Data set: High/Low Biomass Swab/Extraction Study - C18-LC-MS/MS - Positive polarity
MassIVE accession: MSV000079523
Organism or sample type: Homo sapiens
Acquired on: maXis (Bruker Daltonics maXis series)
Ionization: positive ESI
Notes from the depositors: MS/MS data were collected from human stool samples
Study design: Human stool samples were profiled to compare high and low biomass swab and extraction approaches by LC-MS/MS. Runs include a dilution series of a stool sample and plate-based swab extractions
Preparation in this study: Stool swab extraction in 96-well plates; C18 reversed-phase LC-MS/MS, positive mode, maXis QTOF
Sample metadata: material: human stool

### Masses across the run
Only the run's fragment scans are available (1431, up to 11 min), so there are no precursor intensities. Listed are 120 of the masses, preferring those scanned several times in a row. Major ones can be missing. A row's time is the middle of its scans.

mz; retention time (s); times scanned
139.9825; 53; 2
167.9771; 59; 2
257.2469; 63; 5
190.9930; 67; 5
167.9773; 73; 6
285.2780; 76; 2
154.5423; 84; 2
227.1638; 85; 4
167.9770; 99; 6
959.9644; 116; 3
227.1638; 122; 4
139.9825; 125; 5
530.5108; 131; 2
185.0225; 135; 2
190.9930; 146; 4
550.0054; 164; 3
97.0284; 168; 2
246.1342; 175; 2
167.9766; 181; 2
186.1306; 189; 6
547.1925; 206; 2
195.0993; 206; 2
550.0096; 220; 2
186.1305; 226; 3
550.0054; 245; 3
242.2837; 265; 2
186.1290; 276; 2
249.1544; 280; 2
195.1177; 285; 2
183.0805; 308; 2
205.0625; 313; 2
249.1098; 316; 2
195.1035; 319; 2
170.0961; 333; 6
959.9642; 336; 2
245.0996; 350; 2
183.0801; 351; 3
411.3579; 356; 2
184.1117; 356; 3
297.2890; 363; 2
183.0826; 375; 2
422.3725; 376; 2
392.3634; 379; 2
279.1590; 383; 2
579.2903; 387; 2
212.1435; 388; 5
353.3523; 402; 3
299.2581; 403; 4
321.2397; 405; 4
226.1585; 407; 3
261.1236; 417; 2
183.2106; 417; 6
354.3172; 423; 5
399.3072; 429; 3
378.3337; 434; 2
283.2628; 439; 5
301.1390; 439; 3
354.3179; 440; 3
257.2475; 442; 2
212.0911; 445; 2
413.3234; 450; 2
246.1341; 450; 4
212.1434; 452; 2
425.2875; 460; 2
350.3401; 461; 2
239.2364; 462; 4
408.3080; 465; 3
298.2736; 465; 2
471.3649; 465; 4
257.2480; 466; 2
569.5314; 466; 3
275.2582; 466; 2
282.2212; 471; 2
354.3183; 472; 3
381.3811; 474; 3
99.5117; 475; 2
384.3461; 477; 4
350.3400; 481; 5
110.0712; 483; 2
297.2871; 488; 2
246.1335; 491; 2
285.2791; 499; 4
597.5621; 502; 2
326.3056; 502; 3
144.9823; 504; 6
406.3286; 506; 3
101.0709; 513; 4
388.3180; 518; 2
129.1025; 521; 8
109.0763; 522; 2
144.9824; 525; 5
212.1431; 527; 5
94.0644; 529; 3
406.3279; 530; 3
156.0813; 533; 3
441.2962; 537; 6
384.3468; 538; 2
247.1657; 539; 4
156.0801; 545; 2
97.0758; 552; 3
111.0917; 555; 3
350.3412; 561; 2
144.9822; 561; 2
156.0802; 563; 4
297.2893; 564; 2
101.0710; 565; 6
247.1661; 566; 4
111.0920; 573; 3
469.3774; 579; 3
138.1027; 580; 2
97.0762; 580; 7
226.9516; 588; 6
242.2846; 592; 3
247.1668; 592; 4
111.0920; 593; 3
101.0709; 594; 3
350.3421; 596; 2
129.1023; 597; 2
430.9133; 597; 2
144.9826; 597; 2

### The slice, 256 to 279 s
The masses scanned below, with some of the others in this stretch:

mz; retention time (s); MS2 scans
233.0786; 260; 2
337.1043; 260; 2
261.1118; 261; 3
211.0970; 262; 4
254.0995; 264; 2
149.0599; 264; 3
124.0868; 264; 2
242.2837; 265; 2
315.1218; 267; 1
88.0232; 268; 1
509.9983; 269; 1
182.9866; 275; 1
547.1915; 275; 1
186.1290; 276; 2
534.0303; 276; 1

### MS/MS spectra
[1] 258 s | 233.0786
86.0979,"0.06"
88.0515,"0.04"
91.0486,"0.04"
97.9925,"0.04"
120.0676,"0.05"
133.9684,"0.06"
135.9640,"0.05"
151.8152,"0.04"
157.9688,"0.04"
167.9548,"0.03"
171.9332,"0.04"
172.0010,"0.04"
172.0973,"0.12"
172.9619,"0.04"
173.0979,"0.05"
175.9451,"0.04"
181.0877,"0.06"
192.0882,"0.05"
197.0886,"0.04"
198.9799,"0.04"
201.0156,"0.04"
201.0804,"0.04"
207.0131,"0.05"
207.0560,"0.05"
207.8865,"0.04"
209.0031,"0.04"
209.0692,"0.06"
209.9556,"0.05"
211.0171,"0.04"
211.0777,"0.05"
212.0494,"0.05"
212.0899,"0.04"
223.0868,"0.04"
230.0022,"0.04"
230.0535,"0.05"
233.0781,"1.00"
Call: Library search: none. No formula scored well.

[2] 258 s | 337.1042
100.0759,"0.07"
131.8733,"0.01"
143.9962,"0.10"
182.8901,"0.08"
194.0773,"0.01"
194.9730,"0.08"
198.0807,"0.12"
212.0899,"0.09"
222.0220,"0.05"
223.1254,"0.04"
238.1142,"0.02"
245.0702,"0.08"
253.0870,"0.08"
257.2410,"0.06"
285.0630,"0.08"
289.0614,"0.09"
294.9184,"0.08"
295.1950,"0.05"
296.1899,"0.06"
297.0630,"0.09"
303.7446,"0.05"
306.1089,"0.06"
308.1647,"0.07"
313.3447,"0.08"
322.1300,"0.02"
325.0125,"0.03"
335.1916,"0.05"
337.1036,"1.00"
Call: Best ion formula, uncertain: C18H18NaO5+. Another ion of the same compound would help confirm this.

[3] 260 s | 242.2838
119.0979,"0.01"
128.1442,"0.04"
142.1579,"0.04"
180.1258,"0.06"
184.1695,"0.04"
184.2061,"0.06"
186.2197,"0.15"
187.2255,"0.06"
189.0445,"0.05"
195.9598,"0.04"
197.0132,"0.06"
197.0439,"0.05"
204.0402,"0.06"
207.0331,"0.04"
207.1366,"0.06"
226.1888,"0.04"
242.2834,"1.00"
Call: Best ion formula, uncertain: C16H36N+.

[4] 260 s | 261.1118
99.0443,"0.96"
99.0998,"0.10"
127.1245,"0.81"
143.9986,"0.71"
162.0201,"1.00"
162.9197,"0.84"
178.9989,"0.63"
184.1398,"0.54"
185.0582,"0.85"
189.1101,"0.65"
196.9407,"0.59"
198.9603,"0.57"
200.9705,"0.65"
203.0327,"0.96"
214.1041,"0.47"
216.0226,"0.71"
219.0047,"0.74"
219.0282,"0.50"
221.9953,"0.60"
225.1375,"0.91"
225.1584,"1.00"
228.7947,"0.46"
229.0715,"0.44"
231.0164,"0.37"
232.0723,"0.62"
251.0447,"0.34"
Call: The ion is C13H18NaO4+. Another ion of the same compound would help confirm this.

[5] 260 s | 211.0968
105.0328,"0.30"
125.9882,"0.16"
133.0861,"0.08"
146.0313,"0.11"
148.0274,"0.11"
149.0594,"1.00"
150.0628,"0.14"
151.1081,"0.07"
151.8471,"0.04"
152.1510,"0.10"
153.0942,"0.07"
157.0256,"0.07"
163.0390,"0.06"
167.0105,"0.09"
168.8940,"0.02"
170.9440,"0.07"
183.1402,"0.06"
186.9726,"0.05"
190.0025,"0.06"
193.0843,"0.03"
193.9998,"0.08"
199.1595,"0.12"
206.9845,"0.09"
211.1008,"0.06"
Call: Best ion formula, uncertain: C11H15O4+.
Possible structures for C11H14O4 [M+H]+ (probability): 2-(2-Hydroxyethoxy)ethyl benzoate, O=C(OCCOCCO)c1ccccc1: 0.37; something else: 0.63
Assigned peaks: 163.0390: C9H7O3+; 149.0594: C9H9O2+; 105.0328: C7H5O+

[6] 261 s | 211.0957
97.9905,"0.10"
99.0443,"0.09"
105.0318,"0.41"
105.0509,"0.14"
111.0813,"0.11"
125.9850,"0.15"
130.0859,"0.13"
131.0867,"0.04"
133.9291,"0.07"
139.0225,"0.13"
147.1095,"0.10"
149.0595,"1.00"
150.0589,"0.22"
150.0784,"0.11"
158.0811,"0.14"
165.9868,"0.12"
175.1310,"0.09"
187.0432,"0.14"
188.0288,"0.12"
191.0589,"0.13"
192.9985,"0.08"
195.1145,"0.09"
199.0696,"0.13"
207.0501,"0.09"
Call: Best ion formula, uncertain: C11H15O4+. This scan alone may not settle the call. Some main peaks are unassigned, so the spectrum may be mixed.

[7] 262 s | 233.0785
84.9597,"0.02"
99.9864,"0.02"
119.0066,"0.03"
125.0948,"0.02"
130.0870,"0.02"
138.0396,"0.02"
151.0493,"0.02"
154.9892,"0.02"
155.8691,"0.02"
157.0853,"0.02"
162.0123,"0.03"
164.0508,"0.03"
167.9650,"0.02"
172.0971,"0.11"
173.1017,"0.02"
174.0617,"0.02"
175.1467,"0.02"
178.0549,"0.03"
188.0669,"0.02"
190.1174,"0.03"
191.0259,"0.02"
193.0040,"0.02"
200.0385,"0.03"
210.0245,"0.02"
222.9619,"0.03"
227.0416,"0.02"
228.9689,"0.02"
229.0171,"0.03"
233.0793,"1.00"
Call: The ion is C11H14NaO4+. Another ion of the same compound would help confirm this.

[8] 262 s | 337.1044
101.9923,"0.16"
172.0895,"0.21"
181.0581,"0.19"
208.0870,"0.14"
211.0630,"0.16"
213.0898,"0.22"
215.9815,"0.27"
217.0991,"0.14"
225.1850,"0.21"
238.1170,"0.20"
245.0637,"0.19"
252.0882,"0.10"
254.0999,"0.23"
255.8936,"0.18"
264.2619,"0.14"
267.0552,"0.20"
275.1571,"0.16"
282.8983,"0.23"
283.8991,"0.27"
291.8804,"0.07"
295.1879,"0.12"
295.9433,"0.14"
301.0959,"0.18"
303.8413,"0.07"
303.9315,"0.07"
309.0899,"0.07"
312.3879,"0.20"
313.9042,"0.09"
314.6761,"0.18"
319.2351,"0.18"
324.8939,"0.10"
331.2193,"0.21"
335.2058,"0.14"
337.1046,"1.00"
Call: Best ion formula, uncertain: C18H18NaO5+. Another ion of the same compound would help confirm this. Some main peaks are unassigned, so the spectrum may be mixed.

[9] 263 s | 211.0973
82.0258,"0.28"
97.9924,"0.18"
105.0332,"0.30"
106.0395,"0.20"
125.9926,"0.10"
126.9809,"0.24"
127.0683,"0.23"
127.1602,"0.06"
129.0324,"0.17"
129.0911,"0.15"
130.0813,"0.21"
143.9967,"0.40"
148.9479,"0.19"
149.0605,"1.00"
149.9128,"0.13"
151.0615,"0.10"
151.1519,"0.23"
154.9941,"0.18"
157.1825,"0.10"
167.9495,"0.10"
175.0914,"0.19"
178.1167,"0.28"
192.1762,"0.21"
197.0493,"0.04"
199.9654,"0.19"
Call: Best ion formula, uncertain: C11H15O4+. Some main peaks are unassigned, so the spectrum may be mixed.

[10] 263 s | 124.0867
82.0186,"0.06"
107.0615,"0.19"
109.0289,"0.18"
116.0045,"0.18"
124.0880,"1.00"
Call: Likely formula C6H9N3 ([M+H]+, ion C6H10N3+).

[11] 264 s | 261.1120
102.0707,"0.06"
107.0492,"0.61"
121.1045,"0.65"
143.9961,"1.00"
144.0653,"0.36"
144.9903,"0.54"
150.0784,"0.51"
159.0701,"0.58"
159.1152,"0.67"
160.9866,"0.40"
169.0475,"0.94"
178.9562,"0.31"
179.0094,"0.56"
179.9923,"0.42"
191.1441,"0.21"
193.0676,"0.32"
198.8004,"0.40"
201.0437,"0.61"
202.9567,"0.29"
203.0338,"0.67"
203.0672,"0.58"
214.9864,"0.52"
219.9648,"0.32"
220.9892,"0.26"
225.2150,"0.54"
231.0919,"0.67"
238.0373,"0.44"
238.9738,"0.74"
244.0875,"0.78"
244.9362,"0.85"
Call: Best ion formula, uncertain: C13H18NaO4+. Another ion of the same compound would help confirm this.

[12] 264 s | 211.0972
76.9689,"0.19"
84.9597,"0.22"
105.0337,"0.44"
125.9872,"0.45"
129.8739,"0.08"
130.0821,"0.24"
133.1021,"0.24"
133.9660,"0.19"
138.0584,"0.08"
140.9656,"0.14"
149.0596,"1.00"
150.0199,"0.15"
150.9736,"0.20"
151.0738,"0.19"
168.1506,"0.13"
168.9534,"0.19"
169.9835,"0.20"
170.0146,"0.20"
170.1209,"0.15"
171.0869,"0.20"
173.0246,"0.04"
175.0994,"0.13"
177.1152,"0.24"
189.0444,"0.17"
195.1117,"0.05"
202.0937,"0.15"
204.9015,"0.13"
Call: Likely formula C11H14O4 ([M+H]+, ion C11H15O4+). Some main peaks are unassigned, so the spectrum may be mixed.

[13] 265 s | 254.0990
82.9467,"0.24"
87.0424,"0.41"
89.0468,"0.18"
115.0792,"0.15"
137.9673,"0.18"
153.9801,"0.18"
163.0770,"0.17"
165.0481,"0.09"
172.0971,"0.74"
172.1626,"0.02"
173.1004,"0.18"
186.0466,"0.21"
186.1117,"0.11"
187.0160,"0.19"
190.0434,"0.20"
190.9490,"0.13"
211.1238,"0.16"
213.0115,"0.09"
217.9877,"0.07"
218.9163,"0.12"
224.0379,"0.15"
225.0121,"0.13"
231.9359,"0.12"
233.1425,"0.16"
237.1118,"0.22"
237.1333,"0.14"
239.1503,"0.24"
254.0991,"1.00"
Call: Best ion formula, uncertain: C10H17NNaO5+. This scan alone may not settle the call. Some main peaks are unassigned, so the spectrum may be mixed.

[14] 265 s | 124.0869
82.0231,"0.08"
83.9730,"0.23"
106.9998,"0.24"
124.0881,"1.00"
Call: Best ion formula, uncertain: C6H10N3+. This scan alone may not settle the call.

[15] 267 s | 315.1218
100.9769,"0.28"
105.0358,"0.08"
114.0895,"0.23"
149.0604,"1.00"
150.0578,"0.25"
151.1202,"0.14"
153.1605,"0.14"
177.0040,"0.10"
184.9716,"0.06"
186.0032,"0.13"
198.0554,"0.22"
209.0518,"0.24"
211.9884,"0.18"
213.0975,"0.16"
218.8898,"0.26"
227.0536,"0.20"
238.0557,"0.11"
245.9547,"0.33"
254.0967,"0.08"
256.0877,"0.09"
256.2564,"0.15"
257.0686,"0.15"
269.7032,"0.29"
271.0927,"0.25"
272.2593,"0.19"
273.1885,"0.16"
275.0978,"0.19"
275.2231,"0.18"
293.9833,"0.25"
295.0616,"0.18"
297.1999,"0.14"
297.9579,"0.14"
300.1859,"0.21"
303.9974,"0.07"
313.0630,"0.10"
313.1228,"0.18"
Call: Best ion formula, uncertain: C18H19O5+. This scan alone may not settle the call. Some main peaks are unassigned, so the spectrum may be mixed.

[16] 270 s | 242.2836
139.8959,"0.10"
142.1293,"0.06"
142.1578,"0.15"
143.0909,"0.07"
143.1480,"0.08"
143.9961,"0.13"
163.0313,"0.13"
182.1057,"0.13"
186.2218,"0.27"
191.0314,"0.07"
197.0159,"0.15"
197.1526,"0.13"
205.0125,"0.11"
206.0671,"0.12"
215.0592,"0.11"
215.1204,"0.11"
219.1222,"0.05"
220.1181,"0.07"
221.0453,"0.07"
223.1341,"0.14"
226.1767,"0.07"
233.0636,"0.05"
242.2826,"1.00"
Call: Best ion formula, uncertain: C16H36N+.

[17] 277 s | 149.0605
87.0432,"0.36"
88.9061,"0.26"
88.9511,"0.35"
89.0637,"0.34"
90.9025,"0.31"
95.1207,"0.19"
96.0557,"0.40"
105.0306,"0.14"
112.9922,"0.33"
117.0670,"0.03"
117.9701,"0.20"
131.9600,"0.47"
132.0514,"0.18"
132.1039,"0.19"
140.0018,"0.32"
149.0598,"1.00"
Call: Best ion formula, uncertain: C9H9O2+. This scan alone may not settle the call. Some main peaks are unassigned, so the spectrum may be mixed.

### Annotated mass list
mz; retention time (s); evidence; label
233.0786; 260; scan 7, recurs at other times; probably C11H14NaO4+ (perhaps background, or a peak's tail)
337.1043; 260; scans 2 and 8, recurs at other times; tentatively C18H18NaO5+ (perhaps background, or a peak's tail)
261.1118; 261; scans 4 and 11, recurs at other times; probably C13H18NaO4+ (perhaps background, or a peak's tail)
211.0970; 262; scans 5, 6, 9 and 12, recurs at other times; probably C11H14O4 [M+H]+ (the spectrum may be mixed) (perhaps background, or a peak's tail)
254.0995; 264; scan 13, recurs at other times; tentatively C10H17NNaO5+ (the spectrum may be mixed) (perhaps background, or a peak's tail)
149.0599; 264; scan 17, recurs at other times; tentatively C9H9O2+ (the spectrum may be mixed) (perhaps background, or a peak's tail)
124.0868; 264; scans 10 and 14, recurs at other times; probably C6H9N3 [M+H]+ (perhaps background, or a peak's tail)
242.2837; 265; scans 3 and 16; tentatively C16H36N+
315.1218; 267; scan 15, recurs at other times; tentatively C18H19O5+ (the spectrum may be mixed) (perhaps background, or a peak's tail)
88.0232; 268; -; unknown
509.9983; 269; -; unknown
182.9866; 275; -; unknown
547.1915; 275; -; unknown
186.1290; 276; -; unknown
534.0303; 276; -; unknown